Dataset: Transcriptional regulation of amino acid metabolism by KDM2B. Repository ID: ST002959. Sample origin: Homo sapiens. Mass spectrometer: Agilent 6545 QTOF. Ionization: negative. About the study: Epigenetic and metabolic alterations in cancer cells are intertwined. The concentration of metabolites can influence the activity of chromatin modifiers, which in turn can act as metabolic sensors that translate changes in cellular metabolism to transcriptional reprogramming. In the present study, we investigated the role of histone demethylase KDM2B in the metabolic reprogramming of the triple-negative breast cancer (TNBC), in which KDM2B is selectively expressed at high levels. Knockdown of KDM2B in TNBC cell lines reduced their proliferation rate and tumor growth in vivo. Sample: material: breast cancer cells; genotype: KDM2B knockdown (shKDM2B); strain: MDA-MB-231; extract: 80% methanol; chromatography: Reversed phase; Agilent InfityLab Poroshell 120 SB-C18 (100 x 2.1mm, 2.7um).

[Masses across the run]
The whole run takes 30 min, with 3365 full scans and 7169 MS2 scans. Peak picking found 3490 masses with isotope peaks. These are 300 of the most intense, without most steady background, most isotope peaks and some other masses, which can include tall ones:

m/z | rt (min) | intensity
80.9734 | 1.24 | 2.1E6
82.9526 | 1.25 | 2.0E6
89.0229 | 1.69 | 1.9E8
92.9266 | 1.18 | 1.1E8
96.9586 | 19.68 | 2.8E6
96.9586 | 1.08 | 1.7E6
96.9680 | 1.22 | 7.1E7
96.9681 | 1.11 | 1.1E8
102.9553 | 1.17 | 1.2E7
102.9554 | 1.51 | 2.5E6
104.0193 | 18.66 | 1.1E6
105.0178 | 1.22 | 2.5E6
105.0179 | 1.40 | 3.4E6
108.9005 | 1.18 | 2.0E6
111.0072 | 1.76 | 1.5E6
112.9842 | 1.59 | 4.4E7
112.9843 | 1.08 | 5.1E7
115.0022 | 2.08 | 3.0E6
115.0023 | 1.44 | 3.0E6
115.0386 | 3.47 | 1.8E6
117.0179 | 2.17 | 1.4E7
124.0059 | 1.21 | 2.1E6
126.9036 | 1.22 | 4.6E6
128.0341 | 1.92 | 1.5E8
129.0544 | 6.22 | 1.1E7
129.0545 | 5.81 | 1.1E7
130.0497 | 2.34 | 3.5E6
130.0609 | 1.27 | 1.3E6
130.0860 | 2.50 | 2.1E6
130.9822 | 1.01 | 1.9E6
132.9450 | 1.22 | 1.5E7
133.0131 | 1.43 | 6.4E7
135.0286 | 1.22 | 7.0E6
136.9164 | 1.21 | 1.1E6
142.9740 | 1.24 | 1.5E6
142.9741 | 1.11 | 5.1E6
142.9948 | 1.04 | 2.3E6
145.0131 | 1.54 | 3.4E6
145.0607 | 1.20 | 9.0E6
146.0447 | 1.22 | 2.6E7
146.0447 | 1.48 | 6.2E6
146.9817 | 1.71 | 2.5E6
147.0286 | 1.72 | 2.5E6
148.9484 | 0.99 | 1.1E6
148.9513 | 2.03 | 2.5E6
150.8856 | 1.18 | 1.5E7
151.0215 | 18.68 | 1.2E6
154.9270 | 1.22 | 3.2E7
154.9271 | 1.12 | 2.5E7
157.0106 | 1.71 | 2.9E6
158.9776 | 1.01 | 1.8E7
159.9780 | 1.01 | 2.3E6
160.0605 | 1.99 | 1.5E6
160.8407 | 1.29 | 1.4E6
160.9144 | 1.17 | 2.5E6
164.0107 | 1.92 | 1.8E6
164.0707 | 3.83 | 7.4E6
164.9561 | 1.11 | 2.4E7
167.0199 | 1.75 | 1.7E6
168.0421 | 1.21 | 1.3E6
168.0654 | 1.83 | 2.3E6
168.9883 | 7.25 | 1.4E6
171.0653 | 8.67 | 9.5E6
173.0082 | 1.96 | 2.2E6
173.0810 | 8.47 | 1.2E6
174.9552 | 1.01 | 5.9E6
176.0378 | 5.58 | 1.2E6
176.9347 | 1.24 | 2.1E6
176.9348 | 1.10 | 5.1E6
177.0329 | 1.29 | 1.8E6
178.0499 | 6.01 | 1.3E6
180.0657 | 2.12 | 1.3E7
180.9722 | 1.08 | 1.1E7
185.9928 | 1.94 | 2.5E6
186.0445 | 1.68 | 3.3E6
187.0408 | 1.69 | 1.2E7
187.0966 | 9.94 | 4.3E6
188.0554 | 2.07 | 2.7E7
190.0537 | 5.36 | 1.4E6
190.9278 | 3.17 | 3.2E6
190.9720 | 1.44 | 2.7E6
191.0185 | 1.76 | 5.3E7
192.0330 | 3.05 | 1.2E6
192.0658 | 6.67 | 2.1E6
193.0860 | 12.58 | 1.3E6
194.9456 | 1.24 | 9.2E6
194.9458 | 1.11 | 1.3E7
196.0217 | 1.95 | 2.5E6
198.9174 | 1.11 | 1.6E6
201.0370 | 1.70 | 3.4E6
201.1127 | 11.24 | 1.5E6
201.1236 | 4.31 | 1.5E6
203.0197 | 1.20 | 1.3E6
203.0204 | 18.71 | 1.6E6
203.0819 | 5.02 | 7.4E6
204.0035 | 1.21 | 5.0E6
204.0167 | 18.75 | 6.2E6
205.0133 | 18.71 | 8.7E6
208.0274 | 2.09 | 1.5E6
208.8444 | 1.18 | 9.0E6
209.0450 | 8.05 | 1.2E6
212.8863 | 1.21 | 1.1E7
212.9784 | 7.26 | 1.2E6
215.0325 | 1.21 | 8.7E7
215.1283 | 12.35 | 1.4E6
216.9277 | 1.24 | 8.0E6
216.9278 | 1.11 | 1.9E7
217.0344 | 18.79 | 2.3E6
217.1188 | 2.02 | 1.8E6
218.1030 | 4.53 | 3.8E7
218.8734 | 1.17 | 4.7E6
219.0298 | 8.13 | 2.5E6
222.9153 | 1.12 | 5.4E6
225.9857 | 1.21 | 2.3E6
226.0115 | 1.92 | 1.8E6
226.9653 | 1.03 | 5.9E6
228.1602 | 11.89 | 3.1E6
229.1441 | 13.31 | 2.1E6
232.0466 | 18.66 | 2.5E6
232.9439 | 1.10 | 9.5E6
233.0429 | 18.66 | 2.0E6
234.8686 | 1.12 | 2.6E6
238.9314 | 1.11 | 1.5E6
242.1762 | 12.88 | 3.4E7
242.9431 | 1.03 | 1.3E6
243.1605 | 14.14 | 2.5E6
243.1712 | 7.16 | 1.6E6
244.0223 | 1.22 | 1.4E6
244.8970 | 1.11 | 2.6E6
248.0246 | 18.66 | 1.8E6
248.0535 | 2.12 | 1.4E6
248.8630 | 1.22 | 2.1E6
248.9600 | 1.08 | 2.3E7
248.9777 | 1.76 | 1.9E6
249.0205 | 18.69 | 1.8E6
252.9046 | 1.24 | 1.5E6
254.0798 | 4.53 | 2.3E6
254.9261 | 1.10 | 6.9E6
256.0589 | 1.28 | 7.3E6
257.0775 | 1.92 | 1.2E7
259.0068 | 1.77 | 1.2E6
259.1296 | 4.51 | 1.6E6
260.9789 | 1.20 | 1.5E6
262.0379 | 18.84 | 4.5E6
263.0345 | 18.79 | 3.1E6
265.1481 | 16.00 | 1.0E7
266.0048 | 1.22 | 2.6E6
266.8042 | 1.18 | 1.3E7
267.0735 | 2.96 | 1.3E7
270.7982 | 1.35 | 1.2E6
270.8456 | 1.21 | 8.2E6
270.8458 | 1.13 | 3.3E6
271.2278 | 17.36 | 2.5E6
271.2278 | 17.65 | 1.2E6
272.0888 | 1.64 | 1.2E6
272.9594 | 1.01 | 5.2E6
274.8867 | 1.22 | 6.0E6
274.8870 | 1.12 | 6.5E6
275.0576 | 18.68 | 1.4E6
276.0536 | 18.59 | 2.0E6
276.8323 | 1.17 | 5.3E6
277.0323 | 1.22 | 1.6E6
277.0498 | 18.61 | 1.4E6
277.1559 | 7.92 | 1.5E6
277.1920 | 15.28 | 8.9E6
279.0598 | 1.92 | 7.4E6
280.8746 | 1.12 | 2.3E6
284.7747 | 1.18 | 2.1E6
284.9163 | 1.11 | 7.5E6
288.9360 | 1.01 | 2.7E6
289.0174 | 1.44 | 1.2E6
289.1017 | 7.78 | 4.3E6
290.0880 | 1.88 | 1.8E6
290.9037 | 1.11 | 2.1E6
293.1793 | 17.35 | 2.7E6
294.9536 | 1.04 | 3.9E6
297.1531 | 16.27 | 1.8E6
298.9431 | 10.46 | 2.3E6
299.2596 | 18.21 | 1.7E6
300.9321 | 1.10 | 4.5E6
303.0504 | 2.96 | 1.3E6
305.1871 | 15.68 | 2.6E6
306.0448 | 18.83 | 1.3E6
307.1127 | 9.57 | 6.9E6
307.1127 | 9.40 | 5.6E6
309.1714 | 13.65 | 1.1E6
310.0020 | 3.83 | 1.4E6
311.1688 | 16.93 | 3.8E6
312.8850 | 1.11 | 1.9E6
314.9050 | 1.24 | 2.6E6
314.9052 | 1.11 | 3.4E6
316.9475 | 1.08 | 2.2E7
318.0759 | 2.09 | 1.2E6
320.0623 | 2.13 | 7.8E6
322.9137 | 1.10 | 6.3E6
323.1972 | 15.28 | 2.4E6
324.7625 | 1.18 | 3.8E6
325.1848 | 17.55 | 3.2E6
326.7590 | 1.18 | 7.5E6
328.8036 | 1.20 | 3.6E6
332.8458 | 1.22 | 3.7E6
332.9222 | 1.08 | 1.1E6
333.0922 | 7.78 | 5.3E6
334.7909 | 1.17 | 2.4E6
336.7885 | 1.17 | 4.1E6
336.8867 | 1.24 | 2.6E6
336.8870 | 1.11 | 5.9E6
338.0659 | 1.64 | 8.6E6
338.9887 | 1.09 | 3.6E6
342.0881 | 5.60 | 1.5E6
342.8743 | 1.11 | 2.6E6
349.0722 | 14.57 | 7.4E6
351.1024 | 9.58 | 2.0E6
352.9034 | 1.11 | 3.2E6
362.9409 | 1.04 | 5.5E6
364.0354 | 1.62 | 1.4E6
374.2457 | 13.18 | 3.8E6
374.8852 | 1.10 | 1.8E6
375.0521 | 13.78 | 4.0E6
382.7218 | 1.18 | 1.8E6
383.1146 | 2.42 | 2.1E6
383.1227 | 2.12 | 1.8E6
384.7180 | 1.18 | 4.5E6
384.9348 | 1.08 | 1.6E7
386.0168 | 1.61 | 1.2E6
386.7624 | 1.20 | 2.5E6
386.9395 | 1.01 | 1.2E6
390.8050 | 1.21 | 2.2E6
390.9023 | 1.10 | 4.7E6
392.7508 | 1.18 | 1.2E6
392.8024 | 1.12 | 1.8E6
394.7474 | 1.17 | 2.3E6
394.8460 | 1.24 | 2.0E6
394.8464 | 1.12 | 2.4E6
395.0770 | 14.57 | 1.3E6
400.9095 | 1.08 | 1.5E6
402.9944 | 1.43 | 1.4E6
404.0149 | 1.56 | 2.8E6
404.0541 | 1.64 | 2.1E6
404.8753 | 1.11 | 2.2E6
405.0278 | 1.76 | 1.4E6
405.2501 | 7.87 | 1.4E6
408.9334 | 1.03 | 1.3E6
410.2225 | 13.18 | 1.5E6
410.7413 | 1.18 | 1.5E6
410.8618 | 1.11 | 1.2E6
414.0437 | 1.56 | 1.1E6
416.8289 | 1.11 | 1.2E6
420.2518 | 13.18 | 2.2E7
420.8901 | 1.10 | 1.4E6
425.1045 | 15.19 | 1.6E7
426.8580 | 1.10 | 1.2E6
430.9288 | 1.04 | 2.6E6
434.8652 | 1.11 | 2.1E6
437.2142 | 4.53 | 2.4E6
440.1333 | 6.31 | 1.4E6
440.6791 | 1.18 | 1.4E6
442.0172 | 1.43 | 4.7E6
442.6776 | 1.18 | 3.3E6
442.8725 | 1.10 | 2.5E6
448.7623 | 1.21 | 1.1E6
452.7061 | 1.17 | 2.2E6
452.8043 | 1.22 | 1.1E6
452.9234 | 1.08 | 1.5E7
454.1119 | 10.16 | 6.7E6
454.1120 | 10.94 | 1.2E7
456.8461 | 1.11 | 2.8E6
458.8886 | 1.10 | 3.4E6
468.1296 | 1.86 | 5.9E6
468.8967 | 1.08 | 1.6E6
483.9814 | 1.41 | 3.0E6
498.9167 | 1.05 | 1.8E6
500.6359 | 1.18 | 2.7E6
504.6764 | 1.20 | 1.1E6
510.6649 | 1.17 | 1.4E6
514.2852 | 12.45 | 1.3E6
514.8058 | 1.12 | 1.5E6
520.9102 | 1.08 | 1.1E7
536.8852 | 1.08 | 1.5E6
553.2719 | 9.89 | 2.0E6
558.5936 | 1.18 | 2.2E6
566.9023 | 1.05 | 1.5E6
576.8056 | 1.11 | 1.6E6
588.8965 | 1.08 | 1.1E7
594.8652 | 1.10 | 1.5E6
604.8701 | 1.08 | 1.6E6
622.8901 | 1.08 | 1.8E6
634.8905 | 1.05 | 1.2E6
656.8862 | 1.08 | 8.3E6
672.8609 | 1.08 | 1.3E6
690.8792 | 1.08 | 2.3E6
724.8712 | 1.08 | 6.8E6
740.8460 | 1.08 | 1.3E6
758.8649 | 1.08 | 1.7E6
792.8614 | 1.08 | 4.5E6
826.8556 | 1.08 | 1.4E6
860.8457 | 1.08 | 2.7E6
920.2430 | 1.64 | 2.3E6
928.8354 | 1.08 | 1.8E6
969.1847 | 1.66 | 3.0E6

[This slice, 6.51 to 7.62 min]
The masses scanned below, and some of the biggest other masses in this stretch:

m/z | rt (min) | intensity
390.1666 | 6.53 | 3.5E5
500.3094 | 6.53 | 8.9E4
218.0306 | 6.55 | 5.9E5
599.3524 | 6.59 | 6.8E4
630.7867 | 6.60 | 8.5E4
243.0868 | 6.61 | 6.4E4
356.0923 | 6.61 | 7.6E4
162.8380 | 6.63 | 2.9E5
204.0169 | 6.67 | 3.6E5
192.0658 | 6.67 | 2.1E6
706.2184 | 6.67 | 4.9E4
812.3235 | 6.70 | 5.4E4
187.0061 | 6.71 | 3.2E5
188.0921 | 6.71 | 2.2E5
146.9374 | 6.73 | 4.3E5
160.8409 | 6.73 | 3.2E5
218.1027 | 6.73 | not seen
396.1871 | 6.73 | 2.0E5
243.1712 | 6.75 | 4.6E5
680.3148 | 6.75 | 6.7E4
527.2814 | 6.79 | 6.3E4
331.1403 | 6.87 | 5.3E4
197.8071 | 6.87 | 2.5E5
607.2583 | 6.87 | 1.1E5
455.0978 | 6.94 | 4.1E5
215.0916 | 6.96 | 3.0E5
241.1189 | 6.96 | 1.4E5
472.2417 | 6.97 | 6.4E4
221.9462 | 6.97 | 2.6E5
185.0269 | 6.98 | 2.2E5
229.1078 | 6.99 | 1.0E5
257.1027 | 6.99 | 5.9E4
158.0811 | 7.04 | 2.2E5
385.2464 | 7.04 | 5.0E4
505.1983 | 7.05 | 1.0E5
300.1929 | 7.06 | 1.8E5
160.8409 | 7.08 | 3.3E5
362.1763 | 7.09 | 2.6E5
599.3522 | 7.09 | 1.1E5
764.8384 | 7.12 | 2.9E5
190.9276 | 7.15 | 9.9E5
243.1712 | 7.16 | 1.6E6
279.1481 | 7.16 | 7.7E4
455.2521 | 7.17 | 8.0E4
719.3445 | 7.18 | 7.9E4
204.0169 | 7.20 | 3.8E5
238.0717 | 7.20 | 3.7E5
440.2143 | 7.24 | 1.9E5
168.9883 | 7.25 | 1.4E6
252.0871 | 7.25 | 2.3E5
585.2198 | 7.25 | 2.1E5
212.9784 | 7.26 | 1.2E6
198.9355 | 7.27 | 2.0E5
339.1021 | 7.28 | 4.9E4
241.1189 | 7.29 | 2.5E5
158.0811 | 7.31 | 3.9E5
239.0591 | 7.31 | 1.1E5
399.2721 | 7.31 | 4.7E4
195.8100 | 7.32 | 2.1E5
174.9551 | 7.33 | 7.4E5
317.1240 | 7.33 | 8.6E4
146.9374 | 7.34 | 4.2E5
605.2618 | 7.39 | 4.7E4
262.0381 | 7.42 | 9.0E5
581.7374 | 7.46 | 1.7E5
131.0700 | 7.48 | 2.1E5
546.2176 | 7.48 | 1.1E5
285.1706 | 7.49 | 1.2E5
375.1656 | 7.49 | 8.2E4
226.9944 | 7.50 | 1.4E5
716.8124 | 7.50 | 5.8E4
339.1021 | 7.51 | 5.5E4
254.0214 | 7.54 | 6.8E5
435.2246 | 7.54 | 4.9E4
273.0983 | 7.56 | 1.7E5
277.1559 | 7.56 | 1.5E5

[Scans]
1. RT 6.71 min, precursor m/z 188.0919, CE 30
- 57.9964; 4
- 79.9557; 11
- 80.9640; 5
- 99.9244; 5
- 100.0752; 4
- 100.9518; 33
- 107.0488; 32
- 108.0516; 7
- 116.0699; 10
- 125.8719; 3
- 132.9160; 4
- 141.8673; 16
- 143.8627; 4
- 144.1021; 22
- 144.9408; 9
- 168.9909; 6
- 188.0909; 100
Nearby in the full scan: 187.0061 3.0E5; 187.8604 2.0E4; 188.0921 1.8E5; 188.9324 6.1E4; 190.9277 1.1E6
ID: Likely formula C8H15NO4 ([M-H]-, ion C8H14NO4-).

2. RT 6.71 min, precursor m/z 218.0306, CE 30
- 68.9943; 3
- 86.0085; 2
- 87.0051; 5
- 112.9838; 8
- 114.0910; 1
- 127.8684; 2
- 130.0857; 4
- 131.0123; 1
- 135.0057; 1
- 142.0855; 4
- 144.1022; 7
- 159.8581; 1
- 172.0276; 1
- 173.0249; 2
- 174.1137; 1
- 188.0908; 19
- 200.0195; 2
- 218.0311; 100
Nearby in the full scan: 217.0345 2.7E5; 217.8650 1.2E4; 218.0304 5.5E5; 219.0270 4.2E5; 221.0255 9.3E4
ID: Precursor loses H2O to 200.0195. No confident formula. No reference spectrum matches.

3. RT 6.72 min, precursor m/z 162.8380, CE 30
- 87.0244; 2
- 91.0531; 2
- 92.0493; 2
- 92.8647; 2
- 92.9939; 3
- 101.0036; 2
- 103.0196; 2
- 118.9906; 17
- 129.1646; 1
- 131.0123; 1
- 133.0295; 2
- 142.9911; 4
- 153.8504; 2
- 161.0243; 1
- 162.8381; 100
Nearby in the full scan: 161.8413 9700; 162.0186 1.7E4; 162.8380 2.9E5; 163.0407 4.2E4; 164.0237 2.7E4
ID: No confident formula. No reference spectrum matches.

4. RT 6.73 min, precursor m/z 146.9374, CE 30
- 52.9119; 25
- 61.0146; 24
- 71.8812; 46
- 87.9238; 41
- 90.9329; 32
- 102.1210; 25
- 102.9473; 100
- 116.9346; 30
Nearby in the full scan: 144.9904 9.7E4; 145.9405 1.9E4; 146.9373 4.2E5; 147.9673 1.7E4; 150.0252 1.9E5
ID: Likely inorganic or metal-containing ion. Confidence 0.65.

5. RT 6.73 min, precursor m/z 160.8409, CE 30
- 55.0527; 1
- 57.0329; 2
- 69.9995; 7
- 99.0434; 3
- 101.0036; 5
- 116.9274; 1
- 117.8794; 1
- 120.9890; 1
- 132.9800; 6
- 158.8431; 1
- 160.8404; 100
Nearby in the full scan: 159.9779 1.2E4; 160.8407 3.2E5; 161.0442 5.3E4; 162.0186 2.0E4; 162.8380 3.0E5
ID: Likely inorganic or metal-containing ion. This scan alone may not settle the call. Confidence 0.78.

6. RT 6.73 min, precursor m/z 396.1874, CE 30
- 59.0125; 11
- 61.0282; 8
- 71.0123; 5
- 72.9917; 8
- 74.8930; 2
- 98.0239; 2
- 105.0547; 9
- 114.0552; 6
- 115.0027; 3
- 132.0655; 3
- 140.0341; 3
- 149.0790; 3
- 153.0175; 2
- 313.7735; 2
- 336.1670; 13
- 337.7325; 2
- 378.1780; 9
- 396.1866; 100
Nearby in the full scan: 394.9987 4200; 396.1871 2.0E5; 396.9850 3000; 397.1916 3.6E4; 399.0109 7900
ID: No confident formula. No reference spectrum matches.

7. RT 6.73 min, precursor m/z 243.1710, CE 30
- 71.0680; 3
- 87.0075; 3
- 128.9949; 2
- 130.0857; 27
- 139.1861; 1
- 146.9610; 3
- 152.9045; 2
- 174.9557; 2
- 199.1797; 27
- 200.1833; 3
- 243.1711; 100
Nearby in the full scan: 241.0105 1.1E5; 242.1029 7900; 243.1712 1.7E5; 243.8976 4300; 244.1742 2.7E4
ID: Precursor loses CO2 to 199.1797. Candidate ion formulas, none certain: C12H23N2O3- 0.77. Top candidate: [M-H]- of C12H24N2O3. Assuming C12H23N2O3-: fragments: 199.1797 C11H23N2O-, 130.0857 C6H12NO2-, 87.0075 C3H3O3-. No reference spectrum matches.

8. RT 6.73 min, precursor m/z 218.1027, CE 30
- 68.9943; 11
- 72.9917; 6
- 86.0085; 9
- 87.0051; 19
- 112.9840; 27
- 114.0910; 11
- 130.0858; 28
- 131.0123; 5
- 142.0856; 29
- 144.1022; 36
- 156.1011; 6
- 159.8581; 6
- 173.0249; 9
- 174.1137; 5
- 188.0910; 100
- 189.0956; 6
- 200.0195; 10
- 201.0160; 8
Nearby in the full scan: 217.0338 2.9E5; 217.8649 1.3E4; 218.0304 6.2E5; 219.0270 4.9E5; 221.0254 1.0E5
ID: Likely formula C9H17NO5 ([M-H]-, ion C9H16NO5-). Confidence 0.86.
Peaks: m/z 188.0910 C8H14NO4- | m/z 156.1011 C8H14NO2- | m/z 144.1022 C7H14NO2- | m/z 142.0856 C7H12NO2- | m/z 130.0858 C6H12NO2- | m/z 114.0910 C6H12NO- | m/z 72.9917 C2HO3-

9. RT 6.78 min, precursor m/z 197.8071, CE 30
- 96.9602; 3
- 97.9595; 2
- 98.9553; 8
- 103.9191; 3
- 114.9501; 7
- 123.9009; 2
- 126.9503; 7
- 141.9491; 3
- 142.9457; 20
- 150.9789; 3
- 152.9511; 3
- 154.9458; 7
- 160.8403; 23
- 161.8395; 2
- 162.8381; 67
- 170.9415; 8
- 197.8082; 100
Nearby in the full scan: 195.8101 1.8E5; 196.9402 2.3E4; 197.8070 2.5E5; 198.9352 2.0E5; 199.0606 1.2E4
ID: Likely inorganic or metal-containing ion. Confidence 0.80.

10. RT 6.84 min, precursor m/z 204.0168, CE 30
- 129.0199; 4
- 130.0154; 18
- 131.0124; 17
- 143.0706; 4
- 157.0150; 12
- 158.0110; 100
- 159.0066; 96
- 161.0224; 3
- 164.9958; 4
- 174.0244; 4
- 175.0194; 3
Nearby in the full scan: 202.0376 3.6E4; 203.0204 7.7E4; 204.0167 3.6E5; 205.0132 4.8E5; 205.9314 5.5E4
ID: Precursor loses CH2O2 to 158.0110, C2H2O3 to 130.0154. No confident formula. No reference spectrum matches.

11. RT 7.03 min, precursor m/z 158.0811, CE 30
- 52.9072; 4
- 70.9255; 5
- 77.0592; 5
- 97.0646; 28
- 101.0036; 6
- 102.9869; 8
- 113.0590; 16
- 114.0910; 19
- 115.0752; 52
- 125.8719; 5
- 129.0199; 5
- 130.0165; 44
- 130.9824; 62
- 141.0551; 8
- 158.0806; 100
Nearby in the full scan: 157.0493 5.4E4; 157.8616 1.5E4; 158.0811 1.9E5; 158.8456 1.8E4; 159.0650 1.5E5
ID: Likely formula C7H13NO3 ([M-H]-, ion C7H12NO3-). Confidence 0.74.
Ranked candidates for C7H13NO3 [M-H]-: 7-amino-7-oxoheptanoic acid, NC(=O)CCCCCC(=O)O (0.11) | not listed (0.89)
Peaks: m/z 158.0806 precursor | m/z 141.0551 C7H9O3- | m/z 115.0752 C6H11O2- | m/z 114.0910 C6H12NO- | m/z 113.0590 C6H9O2- | m/z 97.0646 C6H9O- | m/z 77.0592 C3H9O2-

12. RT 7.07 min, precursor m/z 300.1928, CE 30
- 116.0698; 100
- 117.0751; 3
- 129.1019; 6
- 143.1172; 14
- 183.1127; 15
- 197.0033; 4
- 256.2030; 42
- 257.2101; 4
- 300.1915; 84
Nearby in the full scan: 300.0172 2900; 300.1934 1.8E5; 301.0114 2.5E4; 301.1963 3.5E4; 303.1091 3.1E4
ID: Likely formula C14H27N3O4 ([M-H]-, ion C14H26N3O4-). Confidence 0.99.
Ranked candidates for C14H27N3O4 [M-H]-: Ile-Ala-Val, CCC(C)C(N)C(=O)NC(C)C(=O)NC(C(=O)O)C(C)C (0.17) | Leu-Ala-Val, CC(C)CC(N)C(=O)NC(C)C(=O)NC(C(=O)O)C(C)C (0.04) | not listed (0.79)
Peaks: m/z 300.1915 precursor | m/z 183.1127 C9H15N2O2- | m/z 143.1172 C7H15N2O- | m/z 129.1019 C6H13N2O- | m/z 116.0698 C5H10NO2-

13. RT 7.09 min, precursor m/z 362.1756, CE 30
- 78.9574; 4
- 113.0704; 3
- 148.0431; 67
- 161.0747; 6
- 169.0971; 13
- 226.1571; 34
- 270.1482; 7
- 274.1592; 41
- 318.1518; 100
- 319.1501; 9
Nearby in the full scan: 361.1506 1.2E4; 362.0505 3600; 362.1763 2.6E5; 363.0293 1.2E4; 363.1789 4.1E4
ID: Likely formula C15H29N3O5S ([M-H]-, ion C15H28N3O5S-).

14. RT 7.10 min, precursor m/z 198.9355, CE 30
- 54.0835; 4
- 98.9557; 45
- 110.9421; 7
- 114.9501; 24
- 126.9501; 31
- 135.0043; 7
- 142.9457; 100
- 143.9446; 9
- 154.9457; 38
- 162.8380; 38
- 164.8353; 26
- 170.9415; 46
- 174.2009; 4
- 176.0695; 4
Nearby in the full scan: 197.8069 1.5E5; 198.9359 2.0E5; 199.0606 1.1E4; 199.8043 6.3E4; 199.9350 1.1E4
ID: Likely inorganic or metal-containing ion. Confidence 0.80.

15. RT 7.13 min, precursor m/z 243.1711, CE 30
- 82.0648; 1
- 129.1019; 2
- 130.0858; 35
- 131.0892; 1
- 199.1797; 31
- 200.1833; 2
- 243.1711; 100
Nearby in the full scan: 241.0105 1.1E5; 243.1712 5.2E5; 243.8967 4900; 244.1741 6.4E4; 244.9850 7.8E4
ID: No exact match. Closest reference: Leu-ala, CC(C)CC(N)C(=O)NC(C)C(=O)O ([M-H]- 201.1245), shifted by +42.0470 (+C3H6). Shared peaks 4, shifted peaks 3. Ion C12H23N2O3-, neutral C12H24N2O3.
Peaks: m/z 243.1711 precursor | m/z 199.1797 C11H23N2O- | m/z 130.0858 C6H12NO2- | m/z 129.1019 C6H13N2O- | m/z 82.0648 C5H8N-

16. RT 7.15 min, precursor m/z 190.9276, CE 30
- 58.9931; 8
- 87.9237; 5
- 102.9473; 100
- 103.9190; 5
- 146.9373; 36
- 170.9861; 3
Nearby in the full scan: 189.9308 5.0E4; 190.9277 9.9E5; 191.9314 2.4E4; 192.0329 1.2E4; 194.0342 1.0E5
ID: Likely inorganic or metal-containing ion. Confidence 0.80.

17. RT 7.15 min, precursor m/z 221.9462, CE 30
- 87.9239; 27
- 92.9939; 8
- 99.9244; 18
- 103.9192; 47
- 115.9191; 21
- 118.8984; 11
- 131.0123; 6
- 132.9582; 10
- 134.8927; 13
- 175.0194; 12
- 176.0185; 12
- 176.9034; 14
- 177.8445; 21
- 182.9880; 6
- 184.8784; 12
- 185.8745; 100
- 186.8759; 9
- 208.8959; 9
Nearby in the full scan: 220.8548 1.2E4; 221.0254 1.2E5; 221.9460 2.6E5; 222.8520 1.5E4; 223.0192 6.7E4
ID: Likely inorganic or metal-containing ion. Confidence 0.80.

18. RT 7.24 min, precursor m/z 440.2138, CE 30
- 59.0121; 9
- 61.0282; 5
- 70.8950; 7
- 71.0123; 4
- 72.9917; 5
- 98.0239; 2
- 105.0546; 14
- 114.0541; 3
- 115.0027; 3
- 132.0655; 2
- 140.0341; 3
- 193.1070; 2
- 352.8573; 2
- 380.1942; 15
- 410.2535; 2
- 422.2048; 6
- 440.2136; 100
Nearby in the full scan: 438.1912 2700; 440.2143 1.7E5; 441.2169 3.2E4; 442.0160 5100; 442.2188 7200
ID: No confident formula. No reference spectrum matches.

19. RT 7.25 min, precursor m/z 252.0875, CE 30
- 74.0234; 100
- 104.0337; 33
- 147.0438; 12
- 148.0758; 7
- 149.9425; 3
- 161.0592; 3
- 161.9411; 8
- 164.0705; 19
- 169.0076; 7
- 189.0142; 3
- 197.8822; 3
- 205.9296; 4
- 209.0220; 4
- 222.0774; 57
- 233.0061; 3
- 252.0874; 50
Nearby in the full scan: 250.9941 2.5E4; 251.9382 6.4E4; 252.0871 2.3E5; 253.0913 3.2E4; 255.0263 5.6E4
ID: No confident formula. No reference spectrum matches.

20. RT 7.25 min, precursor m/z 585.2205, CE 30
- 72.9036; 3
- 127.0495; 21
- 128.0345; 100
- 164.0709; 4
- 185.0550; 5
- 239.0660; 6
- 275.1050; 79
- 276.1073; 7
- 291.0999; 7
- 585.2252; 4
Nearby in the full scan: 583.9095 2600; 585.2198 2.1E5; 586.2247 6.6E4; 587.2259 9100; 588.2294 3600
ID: Likely formula C28H34N4O10 ([M-H]-, ion C28H33N4O10-). Confidence 0.89.
Peaks: m/z 291.0999 C19H15O3- | m/z 275.1050 C19H15O2- | m/z 239.0660 C10H11N2O5- | m/z 185.0550 C7H9N2O4- | m/z 164.0709 C9H10NO2- | m/z 128.0345 C5H6NO3- | m/z 127.0495 C5H7N2O2-

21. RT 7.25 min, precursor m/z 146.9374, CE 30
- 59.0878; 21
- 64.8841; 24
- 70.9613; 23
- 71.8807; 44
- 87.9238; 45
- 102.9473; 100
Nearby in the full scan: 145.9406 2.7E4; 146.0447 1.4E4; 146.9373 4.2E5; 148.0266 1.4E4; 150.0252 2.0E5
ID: Likely inorganic or metal-containing ion. Confidence 0.80.

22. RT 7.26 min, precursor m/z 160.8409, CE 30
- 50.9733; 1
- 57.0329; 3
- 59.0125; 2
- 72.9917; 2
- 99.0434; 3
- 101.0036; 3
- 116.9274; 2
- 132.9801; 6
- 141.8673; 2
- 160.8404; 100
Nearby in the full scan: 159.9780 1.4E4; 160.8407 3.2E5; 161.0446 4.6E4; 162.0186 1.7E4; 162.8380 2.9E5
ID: Likely inorganic or metal-containing ion. This scan alone may not settle the call. Confidence 0.78.

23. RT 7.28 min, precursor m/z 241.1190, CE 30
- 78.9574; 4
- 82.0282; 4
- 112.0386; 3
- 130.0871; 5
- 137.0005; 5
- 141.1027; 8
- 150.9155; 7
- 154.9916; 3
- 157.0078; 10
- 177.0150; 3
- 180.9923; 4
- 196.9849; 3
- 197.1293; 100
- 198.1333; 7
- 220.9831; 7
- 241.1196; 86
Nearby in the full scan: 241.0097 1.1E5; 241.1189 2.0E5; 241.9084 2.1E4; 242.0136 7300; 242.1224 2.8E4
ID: No confident formula. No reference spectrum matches.

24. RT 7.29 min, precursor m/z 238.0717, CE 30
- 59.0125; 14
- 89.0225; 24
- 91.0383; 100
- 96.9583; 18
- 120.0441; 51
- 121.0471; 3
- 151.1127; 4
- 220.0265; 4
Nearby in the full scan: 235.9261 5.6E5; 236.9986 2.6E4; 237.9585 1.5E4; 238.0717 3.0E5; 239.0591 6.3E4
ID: Candidate ion formulas, none certain: C11H12NO5- 0.92. Top candidate: [M-H]- of C11H13NO5. Assuming C11H12NO5-: fragment formulas: 120.0441 C7H6NO-, 91.0383 C3H7O3-, 59.0125 C2H3O2-. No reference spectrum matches.

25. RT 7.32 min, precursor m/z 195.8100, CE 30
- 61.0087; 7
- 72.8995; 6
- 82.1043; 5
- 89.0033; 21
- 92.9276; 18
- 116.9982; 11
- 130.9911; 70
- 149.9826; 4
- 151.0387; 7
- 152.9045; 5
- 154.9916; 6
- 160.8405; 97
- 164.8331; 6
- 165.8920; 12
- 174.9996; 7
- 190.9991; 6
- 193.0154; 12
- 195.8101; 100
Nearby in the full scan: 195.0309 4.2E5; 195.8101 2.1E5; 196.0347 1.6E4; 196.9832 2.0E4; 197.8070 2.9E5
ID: Likely inorganic or metal-containing ion. This scan alone may not settle the call. Confidence 0.78. The spectrum may be mixed.

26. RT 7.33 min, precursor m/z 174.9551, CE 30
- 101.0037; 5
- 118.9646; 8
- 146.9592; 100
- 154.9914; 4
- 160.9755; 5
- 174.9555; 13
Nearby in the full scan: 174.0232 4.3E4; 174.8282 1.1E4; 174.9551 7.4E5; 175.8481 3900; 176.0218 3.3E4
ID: Likely inorganic or metal-containing ion. This scan alone may not settle the call. Confidence 0.78.

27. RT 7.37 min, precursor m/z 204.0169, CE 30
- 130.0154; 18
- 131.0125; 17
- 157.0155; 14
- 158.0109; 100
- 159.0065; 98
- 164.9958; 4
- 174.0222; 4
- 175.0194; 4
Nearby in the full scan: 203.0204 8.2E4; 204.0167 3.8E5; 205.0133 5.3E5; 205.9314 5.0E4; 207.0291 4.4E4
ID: Precursor loses CH2O2 to 158.0109, C2H2O3 to 130.0154. No confident formula. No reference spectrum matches.

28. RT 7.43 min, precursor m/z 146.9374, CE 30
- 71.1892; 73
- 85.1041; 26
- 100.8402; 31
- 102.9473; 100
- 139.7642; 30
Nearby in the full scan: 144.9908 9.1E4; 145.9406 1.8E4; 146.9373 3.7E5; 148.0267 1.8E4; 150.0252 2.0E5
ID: Likely inorganic or metal-containing ion. This scan alone may not settle the call. Confidence 0.78.

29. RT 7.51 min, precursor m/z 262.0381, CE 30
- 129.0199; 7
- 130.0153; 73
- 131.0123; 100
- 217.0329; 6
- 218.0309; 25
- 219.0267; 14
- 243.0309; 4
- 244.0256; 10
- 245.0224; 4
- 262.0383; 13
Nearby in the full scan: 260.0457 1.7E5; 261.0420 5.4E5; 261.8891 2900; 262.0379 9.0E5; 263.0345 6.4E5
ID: Likely metal adduct ion. Confidence 0.60.

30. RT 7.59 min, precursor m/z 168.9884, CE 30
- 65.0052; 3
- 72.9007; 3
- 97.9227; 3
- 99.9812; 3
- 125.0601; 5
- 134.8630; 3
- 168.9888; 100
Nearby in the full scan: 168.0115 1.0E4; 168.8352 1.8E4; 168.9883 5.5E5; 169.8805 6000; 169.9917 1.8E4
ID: Likely inorganic or metal-containing ion. Confidence 0.65.

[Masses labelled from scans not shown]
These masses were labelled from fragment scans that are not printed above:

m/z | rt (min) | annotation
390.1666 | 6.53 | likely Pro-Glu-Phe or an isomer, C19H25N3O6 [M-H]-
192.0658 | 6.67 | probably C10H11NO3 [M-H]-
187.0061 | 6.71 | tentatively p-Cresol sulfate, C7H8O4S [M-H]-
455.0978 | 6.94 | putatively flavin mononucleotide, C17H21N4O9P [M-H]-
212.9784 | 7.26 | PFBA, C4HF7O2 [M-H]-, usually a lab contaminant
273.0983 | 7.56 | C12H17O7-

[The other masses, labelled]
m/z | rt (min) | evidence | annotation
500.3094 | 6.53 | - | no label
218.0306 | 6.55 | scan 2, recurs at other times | no label (perhaps background, or a peak's tail)
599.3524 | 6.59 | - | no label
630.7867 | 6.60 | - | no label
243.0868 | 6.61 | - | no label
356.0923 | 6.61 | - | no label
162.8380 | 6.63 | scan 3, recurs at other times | no label (perhaps background, or a peak's tail)
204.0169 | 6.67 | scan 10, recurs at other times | no label (perhaps background, or a peak's tail)
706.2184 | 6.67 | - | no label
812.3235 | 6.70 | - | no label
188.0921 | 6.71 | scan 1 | probably C8H15NO4 [M-H]-
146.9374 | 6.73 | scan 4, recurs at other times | probably an inorganic or metal-containing ion (perhaps background, or a peak's tail)
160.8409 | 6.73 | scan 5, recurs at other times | probably an inorganic or metal-containing ion (perhaps background, or a peak's tail)
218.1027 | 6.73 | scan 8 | probably C9H17NO5 [M-H]- (not in the survey scan, so doubtful)
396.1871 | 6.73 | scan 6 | no label
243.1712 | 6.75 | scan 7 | no label
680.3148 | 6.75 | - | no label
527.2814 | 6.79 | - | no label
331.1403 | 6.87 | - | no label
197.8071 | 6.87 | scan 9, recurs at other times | probably an inorganic or metal-containing ion (perhaps background, or a peak's tail)
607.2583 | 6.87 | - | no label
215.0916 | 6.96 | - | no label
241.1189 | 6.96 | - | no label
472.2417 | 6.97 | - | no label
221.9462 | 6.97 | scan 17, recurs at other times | probably an inorganic or metal-containing ion (perhaps background, or a peak's tail)
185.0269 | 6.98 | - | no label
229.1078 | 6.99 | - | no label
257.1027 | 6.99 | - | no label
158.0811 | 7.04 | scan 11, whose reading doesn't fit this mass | no label
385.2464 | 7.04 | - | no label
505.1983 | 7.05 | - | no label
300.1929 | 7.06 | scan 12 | probably C14H27N3O4 [M-H]-
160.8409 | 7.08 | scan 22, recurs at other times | probably an inorganic or metal-containing ion (perhaps background, or a peak's tail)
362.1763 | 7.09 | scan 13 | probably C15H29N3O5S [M-H]-
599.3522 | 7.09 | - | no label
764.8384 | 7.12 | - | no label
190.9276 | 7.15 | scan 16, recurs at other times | probably an inorganic or metal-containing ion (perhaps background, or a peak's tail)
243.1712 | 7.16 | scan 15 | probably C12H24N2O3 [M-H]-
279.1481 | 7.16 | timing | probably [M+Cl]- of the molecule that gives 243.1712 (C12H24N2O3)
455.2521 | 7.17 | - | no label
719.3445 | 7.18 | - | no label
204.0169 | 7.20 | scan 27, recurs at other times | no label (perhaps background, or a peak's tail)
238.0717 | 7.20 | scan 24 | no label
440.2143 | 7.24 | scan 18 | no label
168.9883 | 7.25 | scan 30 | probably an inorganic or metal-containing ion
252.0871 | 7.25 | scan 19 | no label
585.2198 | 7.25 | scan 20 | probably C28H34N4O10 [M-H]-
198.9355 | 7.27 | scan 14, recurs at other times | probably an inorganic or metal-containing ion (perhaps background, or a peak's tail)
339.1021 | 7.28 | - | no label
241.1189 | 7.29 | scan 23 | no label
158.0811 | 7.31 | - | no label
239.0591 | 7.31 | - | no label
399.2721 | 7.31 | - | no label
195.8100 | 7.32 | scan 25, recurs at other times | probably an inorganic or metal-containing ion (perhaps background, or a peak's tail)
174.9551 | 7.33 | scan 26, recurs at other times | probably an inorganic or metal-containing ion (perhaps background, or a peak's tail)
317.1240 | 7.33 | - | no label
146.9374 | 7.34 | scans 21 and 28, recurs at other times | probably an inorganic or metal-containing ion (perhaps background, or a peak's tail)
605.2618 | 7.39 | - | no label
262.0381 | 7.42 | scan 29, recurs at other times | probably a metal adduct ion (perhaps background, or a peak's tail)
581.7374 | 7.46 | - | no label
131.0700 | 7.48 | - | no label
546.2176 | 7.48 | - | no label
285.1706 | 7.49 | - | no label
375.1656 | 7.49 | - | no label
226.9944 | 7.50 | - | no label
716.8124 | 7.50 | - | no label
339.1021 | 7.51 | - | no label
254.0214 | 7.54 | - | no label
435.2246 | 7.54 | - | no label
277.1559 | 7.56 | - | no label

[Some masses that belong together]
- At 7.16 min, 2 masses probably come from one molecule, C12H24N2O3: 243.1712 [M-H]- and 279.1481 [M+Cl]-.